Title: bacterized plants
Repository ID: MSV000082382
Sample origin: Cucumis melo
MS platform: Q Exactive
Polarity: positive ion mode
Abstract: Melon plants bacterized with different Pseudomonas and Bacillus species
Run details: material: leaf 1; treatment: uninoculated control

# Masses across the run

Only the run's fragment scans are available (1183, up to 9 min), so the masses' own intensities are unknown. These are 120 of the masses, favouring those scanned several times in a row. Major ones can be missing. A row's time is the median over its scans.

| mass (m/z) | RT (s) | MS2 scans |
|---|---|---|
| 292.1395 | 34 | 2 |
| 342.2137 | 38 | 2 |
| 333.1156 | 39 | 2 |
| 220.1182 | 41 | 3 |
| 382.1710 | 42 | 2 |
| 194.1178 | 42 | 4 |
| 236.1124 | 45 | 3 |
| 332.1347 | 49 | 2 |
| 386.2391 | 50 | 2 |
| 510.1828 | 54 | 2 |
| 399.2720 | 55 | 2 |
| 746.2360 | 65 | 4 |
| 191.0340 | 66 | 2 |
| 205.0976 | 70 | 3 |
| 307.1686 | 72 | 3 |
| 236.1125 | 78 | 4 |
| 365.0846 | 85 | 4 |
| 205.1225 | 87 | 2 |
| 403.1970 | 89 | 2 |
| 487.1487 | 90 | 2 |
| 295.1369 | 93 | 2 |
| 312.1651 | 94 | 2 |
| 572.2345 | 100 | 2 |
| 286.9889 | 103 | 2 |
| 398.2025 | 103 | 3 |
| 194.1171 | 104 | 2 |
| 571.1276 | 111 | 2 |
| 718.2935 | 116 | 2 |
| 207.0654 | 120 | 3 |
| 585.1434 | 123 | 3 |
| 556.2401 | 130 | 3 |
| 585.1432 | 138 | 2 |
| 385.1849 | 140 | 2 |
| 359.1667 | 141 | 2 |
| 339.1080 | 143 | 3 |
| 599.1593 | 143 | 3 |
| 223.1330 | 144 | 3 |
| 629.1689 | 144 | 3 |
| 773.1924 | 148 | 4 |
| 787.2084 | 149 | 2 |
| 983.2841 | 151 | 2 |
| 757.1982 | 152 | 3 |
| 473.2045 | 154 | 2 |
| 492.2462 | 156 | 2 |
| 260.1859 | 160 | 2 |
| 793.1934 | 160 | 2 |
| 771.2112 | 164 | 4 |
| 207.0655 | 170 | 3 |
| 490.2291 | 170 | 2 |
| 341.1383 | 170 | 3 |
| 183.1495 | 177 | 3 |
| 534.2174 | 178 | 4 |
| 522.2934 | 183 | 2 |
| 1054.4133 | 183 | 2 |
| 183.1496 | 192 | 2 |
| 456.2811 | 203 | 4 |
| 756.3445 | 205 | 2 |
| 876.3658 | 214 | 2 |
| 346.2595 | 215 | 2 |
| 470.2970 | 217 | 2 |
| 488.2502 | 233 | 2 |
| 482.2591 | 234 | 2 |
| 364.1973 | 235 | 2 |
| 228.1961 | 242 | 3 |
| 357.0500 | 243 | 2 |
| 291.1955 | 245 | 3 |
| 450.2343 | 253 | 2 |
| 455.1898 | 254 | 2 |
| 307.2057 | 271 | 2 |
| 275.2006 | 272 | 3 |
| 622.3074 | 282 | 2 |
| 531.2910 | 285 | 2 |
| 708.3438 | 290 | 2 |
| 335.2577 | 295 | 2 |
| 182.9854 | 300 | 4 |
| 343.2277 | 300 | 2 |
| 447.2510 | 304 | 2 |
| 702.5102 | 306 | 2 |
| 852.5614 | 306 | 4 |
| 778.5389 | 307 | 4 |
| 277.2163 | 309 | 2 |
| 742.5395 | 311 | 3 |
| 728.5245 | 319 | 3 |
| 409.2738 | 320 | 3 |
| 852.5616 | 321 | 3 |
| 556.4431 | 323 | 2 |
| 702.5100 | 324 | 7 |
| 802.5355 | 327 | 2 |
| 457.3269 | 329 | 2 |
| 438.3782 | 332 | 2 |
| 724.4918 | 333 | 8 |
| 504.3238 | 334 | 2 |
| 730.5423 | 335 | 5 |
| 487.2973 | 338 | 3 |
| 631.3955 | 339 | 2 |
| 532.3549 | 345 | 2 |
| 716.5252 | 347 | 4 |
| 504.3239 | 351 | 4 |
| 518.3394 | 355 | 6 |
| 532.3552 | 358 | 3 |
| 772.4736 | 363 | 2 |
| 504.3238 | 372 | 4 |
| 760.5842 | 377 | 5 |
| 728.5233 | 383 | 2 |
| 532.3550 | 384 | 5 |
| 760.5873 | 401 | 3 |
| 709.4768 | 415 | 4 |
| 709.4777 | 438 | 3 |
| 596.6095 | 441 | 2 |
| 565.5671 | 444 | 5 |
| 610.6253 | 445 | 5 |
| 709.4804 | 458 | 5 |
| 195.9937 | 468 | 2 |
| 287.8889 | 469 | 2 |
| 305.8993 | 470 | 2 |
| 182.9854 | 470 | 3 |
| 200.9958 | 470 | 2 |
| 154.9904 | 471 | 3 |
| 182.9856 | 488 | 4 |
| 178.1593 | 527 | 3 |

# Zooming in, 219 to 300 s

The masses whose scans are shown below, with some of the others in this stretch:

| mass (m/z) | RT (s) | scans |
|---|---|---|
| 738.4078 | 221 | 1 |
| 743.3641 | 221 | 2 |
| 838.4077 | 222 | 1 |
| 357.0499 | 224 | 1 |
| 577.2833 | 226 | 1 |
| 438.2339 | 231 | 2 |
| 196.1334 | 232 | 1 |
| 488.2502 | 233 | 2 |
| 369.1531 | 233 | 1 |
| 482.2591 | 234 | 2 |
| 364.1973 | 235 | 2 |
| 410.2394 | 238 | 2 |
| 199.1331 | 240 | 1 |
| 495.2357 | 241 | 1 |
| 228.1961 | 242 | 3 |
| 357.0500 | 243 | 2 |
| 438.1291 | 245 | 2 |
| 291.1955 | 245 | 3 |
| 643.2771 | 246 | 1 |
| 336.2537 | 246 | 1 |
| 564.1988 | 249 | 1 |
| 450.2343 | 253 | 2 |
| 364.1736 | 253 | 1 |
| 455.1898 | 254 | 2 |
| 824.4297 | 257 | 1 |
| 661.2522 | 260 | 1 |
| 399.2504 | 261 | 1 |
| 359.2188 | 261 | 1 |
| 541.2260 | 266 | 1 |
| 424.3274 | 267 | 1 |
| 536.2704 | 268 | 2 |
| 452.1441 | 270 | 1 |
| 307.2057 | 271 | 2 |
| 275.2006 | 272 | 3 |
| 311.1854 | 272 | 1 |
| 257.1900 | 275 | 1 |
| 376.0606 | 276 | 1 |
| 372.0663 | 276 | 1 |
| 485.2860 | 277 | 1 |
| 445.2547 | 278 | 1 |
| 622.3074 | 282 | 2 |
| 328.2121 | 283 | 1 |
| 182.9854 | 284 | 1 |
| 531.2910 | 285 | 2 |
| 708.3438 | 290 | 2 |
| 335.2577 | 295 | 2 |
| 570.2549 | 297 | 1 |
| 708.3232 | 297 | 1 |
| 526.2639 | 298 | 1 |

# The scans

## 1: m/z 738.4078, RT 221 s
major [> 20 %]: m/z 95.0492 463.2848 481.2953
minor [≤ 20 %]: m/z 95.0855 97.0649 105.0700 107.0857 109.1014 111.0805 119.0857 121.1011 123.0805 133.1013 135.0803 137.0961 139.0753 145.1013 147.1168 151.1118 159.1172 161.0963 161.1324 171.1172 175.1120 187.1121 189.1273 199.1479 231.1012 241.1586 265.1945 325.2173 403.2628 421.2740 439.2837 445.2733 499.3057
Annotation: Neutral formula C38H56O13 ([M+NH4]+); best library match Cucurbitacin B 2-O-beta-D-glucoside, SMILES CC(=O)OC(C)(C)C=CC(=O)C(C)(O)C1C(O)CC2(C)C3CC=C4C(CC(OC5OC(CO)C(O)C(O)C5O)C(=O)C4(C)C)C3(C)C(=O)CC12C. A positional isomer or stereoisomer could give the same spectrum.
Peak assignments:
  95.0492 C6H7O+
  95.0855 C7H11+
  97.0649 C6H9O+
  107.0857 C8H11+
  109.1014 C8H13+
  111.0805 C7H11O+
  119.0857 C9H11+
  121.1011 C9H13+
  123.0805 C8H11O+
  133.1013 C10H13+
  135.0803 C9H11O+
  137.0961 C9H13O+
  139.0753 C8H11O2+
  145.1013 C11H13+
  147.1168 C11H15+
  151.1118 C10H15O+
  159.1172 C12H15+
  161.0963 C11H13O+
  161.1324 C12H17+
  171.1172 C13H15+
  175.1120 C12H15O+
  187.1121 C13H15O+
  189.1273 C13H17O+
  199.1479 C15H19+
  231.1012 C14H15O3+
  241.1586 C17H21O+
  265.1945 C20H25+
  325.2173 C22H29O2+
  403.2628 C28H35O2+
  421.2740 C28H37O3+
  481.2953 C30H41O5+

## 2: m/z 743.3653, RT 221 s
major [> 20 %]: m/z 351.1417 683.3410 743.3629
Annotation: Comes out with scan 1, and together they fit one molecule, C38H56O13, as [M+NH4]+ there and [M+Na]+ here. [M+Na]+ of C38H56O13; a weak lead is Cucurbitacin B 2-O-beta-D-glucoside, CC(=O)OC(C)(C)C=CC(=O)C(C)(O)C1C(O)CC2(C)C3CC=C4C(CC(OC5OC(CO)C(O)C(O)C5O)C(=O)C4(C)C)C3(C)C(=O)CC12C or something close to it. (p = 0.58).
Peak assignments:
  351.1417 C16H24NaO7+
  683.3410 C36H52NaO11+ loss of C2H4O2
  743.3629 C38H56NaO13+ precursor

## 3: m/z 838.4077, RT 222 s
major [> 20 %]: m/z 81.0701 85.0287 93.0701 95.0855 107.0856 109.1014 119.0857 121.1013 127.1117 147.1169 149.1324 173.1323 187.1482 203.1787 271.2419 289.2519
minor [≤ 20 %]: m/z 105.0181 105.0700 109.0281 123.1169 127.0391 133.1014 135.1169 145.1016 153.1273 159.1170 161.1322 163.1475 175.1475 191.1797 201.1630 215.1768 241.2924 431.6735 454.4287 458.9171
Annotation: Small ions: 173.1323 C13H17+, 163.1475 C12H19+, 161.1322 C12H17+, 159.1170 C12H15+, 153.1273 C10H17O+, 149.1324 C11H17+, 147.1169 C11H15+, 145.1016 C11H13+, 135.1169 C10H15+, 133.1014 C10H13+, 127.0391 C6H7O3+, 123.1169 C9H15+, 121.1013 C9H13+, 119.0857 C9H11+, 109.1014 C8H13+, 107.0856 C8H11+, 105.0700 C8H9+, 105.0181 C3H5O4+, 95.0855 C7H11+, 93.0701 C7H9+, 85.0287 C4H5O2+, 81.0701 C6H9+. No formula scored well. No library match.

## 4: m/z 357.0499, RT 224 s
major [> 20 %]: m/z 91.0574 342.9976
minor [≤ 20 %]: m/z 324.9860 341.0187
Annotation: Tentative formulas, best first: C15H18ClN2O2S2+ 0.20. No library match.

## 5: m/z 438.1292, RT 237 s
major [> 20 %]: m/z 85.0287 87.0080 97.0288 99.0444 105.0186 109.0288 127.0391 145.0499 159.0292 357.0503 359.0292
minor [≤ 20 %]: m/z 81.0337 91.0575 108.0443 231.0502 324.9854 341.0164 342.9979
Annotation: Small ions: 127.0391 C6H7O3+, 109.0288 C6H5O2+, 105.0186 C3H5O4+, 99.0444 C5H7O2+, 97.0288 C5H5O2+, 87.0080 C3H3O3+, 85.0287 C4H5O2+, 81.0337 C5H5O+. No formula scored well. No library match.

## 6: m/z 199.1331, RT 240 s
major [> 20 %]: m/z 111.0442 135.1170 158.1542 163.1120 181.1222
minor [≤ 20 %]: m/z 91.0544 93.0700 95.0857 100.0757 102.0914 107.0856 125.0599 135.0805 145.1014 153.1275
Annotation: Likely formula C11H18O3 ([M+H]+, ion C11H19O3+). (p = 0.94).
Peak assignments:
  91.0544 C7H7+
  93.0700 C7H9+
  95.0857 C7H11+
  107.0856 C8H11+ loss of C3H8O3
  111.0442 C6H7O2+ loss of C5H12O
  125.0599 C7H9O2+ loss of C4H10O
  135.0805 C9H11O+
  135.1170 C10H15+ loss of CH2O2 + H2O
  145.1014 C11H13+ loss of 3 H2O
  153.1275 C10H17O+ loss of CH2O2
  163.1120 C11H15O+ loss of 2 H2O
  181.1222 C11H17O2+ loss of H2O

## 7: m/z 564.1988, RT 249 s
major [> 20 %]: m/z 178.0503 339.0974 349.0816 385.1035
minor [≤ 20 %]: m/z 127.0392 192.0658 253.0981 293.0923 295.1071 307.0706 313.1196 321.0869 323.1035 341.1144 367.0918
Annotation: Tentative formulas, best first: C29H30N3O9+ 0.14. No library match.

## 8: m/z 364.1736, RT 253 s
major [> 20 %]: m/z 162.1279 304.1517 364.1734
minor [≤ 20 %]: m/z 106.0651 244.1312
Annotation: Best ion formula, uncertain: C17H27NNaO6+. (p = 0.71).
Peak assignments:
  106.0651 C7H8N+
  162.1279 C11H16N+
  244.1312 C13H19NNaO2+
  304.1517 C15H23NNaO4+ loss of C2H4O2
  364.1734 C17H27NNaO6+ precursor

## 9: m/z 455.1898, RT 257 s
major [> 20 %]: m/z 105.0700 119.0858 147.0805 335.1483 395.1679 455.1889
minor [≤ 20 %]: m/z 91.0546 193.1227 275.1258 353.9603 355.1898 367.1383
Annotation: Likely formula C20H32O10 ([M+Na]+, ion C20H32NaO10+). (p = 0.83).
Peak assignments:
  91.0546 C7H7+
  105.0700 C8H9+
  119.0858 C9H11+
  147.0805 C10H11O+
  193.1227 C12H17O2+
  275.1258 C14H20NaO4+
  395.1679 C18H28NaO8+ loss of C2H4O2
  455.1889 C20H32NaO10+ precursor

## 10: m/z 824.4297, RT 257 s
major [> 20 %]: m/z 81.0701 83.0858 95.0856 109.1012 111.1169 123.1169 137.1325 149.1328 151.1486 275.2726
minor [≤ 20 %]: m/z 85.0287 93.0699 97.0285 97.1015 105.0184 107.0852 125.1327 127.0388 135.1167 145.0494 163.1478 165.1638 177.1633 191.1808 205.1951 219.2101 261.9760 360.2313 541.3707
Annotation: Best ion formula, uncertain: C38H66NO18+. (p = 0.63).
Peak assignments:
  81.0701 C6H9+
  83.0858 C6H11+
  85.0287 C4H5O2+
  93.0699 C7H9+
  95.0856 C7H11+
  97.0285 C5H5O2+
  97.1015 C7H13+
  105.0184 C3H5O4+
  107.0852 C8H11+
  109.1012 C8H13+
  111.1169 C8H15+
  123.1169 C9H15+
  125.1327 C9H17+
  127.0388 C6H7O3+
  135.1167 C10H15+
  137.1325 C10H17+
  145.0494 C6H9O4+
  149.1328 C11H17+
  151.1486 C11H19+
  163.1478 C12H19+
  165.1638 C12H21+
  177.1633 C13H21+
  205.1951 C15H25+
  219.2101 C16H27+
  275.2726 C20H35+
  360.2313 C25H30NO+

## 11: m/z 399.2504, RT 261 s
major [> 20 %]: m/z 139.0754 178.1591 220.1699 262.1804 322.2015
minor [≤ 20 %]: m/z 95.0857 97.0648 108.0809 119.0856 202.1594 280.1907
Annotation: Small ions: 119.0856 C9H11+, 108.0809 C7H10N+, 97.0648 C6H9O+, 95.0857 C7H11+. Tentative formulas, best first: C20H35N2O6+ 0.33. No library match.

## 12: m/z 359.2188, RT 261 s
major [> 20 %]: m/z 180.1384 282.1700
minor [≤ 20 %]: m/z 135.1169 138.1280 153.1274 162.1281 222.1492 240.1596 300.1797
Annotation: Best ion formula, uncertain: C17H31N2O6+. This ion alone may not settle the call. (p = 0.58).
Peak assignments:
  135.1169 C10H15+
  138.1280 C9H16N+
  153.1274 C10H17O+
  162.1281 C11H16N+
  180.1384 C11H18NO+
  222.1492 C13H20NO2+
  240.1596 C13H22NO3+
  282.1700 C15H24NO4+ loss of C2H7NO2
  300.1797 C15H26NO5+ loss of C2H5NO

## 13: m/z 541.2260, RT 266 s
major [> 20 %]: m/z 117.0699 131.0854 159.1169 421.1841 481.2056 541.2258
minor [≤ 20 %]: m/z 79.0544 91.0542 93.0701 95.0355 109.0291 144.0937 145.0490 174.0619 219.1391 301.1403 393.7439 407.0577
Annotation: Best ion formula, uncertain: C24H38NaO12+. (p = 0.61).
Peak assignments:
  79.0544 C6H7+
  91.0542 C7H7+
  93.0701 C7H9+
  109.0291 C6H5O2+
  117.0699 C9H9+
  131.0854 C10H11+
  145.0490 C6H9O4+
  159.1169 C12H15+
  219.1391 C14H19O2+
  301.1403 C16H22NaO4+
  481.2056 C22H34NaO10+ loss of C2H4O2
  541.2258 C24H38NaO12+ precursor

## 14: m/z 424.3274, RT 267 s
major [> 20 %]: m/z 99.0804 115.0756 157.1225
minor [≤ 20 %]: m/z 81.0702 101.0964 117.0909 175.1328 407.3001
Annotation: Tentatively C=CCOCC(C)OCC(C)OCC(C)OCC(C)OCC(C)OCC(C)O (C21H42O7, [M+NH4]+). (p = 0.63). Likely class: Organooxygen compounds.
Peak assignments:
  81.0702 C6H9+
  99.0804 C6H11O+
  101.0964 C6H13O+
  115.0756 C6H11O2+
  117.0909 C6H13O2+
  157.1225 C9H17O2+
  175.1328 C9H19O3+
  407.3001 C21H43O7+ loss of NH3
Ranked candidates for C21H42O7 [M+NH4]+:
  C=CCOCC(C)OCC(C)OCC(C)OCC(C)OCC(C)OCC(C)O 0.63
  something else 0.37

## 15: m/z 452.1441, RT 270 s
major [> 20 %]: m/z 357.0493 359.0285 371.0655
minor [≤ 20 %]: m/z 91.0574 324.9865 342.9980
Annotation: Likely siloxane background ion. (p = 0.95)

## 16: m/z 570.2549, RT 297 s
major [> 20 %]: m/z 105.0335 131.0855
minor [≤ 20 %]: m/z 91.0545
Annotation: Tentative formulas, best first: C27H40NO12+ 0.86. The first would be C27H36O12 as [M+NH4]+. If C27H40NO12+: peaks explained: 131.0855 C10H11+, 105.0335 C7H5O+, 91.0545 C7H7+. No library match.

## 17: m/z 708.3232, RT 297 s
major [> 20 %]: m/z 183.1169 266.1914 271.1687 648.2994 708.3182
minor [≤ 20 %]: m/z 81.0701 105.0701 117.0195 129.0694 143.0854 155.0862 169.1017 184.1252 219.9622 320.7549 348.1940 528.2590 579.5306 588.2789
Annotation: Mass differences fit C2H4O2 to 648.2994, C6H12O6 to 528.2590. Tentative formulas, best first: C35H50NO14+ 0.54. If C35H50NO14+: assigned ions: 648.2994 C33H46NO12+, 588.2789 C31H42NO10+, 528.2590 C29H38NO8+, 271.1687 C18H23O2+, 266.1914 C19H24N+, 183.1169 C14H15+, 169.1017 C13H13+, 155.0862 C12H11+, 143.0854 C11H11+, 129.0694 C10H9+, 105.0701 C8H9+, 81.0701 C6H9+. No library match.

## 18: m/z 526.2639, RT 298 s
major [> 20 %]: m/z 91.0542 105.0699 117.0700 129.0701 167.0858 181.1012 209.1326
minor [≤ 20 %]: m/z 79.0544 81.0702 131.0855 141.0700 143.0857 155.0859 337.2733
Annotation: Small ions: 155.0859 C12H11+, 143.0857 C11H11+, 141.0700 C11H9+, 131.0855 C10H11+, 129.0701 C10H9+, 117.0700 C9H9+, 105.0699 C8H9+, 91.0542 C7H7+, 81.0702 C6H9+, 79.0544 C6H7+. Tentative formulas, best first: C26H40NO10+ 0.38; C30H40NO5S+ 0.08. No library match.

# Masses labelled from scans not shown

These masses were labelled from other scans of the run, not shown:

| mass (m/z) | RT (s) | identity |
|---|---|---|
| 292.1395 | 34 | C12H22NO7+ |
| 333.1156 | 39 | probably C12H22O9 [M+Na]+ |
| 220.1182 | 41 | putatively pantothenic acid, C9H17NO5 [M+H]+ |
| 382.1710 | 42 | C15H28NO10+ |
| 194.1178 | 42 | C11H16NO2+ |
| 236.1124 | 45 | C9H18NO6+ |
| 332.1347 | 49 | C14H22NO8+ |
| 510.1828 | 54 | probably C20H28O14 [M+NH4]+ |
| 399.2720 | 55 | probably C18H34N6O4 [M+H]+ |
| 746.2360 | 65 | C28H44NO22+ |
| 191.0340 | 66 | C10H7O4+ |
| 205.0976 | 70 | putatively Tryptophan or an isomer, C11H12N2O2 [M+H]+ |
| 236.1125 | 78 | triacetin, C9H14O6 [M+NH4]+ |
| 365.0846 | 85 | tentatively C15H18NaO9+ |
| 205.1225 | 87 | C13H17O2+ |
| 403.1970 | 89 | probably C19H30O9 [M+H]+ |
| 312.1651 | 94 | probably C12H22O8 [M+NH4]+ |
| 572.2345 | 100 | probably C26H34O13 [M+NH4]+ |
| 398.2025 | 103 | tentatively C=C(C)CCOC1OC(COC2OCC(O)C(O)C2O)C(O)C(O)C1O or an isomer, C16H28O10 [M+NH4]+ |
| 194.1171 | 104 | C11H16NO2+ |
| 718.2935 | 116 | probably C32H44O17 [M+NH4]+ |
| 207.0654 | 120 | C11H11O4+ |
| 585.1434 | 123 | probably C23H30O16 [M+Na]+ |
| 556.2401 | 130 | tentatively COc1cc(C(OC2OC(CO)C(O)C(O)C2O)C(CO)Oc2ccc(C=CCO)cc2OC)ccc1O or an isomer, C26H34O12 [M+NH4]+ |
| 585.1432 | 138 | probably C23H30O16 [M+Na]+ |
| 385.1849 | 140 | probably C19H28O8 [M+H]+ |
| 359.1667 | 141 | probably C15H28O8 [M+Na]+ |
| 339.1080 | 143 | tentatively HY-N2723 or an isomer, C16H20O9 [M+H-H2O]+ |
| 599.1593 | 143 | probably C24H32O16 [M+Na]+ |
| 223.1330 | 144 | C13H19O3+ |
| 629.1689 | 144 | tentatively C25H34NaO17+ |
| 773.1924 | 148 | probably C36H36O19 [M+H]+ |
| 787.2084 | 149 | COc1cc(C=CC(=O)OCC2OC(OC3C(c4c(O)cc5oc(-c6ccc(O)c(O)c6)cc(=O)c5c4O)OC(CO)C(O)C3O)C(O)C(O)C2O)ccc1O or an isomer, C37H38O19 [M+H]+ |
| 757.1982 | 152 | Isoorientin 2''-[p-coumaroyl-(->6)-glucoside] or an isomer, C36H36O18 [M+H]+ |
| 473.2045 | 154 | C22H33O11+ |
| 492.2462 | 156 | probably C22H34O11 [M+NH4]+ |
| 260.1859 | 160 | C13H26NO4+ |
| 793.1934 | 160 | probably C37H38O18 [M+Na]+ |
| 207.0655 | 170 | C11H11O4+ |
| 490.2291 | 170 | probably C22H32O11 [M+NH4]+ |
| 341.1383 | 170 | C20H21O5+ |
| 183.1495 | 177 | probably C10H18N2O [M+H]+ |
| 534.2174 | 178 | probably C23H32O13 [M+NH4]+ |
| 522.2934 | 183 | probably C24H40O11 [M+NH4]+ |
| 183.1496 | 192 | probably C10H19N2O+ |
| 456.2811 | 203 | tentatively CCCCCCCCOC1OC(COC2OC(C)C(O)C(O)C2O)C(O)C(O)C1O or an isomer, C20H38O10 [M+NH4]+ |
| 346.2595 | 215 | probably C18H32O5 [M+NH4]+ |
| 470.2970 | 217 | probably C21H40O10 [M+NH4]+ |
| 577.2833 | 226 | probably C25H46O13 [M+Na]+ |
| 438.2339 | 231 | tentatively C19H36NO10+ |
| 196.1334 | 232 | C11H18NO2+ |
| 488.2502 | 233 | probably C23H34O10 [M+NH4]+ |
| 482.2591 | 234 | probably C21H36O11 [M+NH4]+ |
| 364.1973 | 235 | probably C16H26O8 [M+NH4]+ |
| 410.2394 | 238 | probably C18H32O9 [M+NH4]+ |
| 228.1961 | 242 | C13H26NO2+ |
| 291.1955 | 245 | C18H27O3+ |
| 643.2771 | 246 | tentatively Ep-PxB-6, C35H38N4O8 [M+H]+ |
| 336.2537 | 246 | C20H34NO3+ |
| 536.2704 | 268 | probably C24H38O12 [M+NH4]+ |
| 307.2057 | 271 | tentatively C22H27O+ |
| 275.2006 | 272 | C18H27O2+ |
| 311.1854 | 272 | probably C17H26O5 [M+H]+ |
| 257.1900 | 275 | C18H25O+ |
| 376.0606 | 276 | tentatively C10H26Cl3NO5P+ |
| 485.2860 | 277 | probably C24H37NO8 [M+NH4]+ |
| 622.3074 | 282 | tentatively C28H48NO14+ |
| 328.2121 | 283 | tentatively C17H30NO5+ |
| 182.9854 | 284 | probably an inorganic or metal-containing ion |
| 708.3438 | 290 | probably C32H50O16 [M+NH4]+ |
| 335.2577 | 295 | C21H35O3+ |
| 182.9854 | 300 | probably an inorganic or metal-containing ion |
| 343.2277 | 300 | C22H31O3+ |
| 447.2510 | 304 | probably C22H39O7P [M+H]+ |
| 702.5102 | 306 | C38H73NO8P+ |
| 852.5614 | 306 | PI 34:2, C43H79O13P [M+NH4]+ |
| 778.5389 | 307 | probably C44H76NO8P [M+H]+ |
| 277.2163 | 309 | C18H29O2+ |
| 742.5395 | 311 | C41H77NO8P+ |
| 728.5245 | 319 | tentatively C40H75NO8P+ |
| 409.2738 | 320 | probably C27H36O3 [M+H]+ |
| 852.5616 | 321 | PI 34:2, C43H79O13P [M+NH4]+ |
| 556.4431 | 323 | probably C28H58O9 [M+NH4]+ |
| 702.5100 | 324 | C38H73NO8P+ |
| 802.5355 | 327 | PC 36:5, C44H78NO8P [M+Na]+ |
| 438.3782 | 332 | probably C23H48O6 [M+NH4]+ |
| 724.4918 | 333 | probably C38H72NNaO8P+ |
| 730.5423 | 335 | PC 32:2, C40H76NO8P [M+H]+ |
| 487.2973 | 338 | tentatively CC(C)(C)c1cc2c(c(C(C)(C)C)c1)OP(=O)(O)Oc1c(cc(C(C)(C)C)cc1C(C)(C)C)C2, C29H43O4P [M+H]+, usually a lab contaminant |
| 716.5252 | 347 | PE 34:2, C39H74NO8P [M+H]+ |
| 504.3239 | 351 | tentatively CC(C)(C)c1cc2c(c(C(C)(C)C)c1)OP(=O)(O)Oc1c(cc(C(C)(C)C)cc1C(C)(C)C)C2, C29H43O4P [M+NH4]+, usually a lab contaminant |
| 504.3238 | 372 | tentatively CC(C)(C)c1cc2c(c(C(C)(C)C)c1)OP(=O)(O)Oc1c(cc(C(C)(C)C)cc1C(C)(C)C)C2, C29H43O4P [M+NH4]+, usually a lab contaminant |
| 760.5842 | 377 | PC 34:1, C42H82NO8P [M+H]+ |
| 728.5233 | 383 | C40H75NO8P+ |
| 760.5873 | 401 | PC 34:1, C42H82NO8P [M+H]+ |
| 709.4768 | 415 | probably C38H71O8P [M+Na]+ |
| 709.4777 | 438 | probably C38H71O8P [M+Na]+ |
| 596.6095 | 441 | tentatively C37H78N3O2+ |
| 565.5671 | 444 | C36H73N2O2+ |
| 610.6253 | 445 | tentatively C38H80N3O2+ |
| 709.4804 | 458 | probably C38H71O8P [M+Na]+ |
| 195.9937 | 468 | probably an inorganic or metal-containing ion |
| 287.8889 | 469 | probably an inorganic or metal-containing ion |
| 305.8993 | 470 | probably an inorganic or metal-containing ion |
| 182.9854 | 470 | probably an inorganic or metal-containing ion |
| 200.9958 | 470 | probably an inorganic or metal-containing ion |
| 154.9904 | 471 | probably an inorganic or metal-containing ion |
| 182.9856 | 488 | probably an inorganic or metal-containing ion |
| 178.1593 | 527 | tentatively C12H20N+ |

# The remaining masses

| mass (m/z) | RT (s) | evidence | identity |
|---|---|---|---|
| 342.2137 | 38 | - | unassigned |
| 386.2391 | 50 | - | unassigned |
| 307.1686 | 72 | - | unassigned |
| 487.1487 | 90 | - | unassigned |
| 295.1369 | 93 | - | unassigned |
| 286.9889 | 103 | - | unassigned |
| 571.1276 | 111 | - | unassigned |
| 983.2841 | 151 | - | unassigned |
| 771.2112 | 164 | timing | probably [M+H]+ of the molecule that gives 793.1934 (C37H38O18) |
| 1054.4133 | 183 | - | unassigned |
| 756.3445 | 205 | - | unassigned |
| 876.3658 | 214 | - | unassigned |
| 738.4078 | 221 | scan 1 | putatively Cucurbitacin B 2-O-beta-D-glucoside or an isomer, C38H56O13 [M+NH4]+ |
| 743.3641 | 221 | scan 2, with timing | probably [M+Na]+ of the molecule that gives 738.4078 (putatively Cucurbitacin B 2-O-beta-D-glucoside or an isomer) |
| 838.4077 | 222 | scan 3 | unassigned |
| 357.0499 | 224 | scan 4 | unassigned |
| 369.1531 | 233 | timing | probably [M+Na]+ of the molecule that gives 364.1973 (C16H26O8) |
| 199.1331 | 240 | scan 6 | probably C11H18O3 [M+H]+ |
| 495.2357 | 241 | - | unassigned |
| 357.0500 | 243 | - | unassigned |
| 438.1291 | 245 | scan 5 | unassigned |
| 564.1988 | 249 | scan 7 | unassigned |
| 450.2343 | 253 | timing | probably [M+NH4]+ of the molecule that gives 455.1898 (C20H32O10) |
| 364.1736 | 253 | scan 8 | tentatively C17H27NNaO6+ |
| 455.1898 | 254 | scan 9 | probably C20H32O10 [M+Na]+ |
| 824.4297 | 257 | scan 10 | tentatively C38H66NO18+ |
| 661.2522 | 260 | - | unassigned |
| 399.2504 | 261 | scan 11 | unassigned |
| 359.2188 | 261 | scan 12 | tentatively C17H31N2O6+ |
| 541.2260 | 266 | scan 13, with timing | probably [M+Na]+ of the molecule that gives 536.2704 (C24H38O12) |
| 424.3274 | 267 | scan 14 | tentatively C=CCOCC(C)OCC(C)OCC(C)OCC(C)OCC(C)OCC(C)O, C21H42O7 [M+NH4]+, usually a lab contaminant |
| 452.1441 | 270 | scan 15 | probably a siloxane background ion |
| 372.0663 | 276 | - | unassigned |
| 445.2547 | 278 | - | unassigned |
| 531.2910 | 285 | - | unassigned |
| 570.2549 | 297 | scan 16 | unassigned |
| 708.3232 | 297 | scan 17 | unassigned |
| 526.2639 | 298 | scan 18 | unassigned |
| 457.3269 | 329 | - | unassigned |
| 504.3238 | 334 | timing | probably [M+NH4]+ of the molecule that gives 487.2973 (C29H43O4P), usually a lab contaminant |
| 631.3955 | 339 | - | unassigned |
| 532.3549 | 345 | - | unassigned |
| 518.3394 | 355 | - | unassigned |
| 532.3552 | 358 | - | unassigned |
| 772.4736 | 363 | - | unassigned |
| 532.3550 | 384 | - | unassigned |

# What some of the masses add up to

- At 160 s, 2 masses probably come from one molecule, C37H38O18: 793.1934 [M+Na]+ and 771.2112 [M+H]+.
- At 221 s, 2 masses probably come from one molecule, putatively Cucurbitacin B 2-O-beta-D-glucoside or an isomer (C38H56O13): 738.4078 [M+NH4]+ and 743.3641 [M+Na]+.
- At 235 s, 2 masses probably come from one molecule, C16H26O8: 364.1973 [M+NH4]+ and 369.1531 [M+Na]+.
- At 254 s, 2 masses probably come from one molecule, C20H32O10: 455.1898 [M+Na]+ and 450.2343 [M+NH4]+.
- At 268 s, 2 masses probably come from one molecule, C24H38O12: 536.2704 [M+NH4]+ and 541.2260 [M+Na]+.
- At 338 s, 2 masses probably come from one molecule, tentatively CC(C)(C)c1cc2c(c(C(C)(C)C)c1)OP(=O)(O)Oc1c(cc(C(C)(C)C)cc1C(C)(C)C)C2 (C29H43O4P), usually a lab contaminant: 487.2973 [M+H]+ and 504.3238 [M+NH4]+.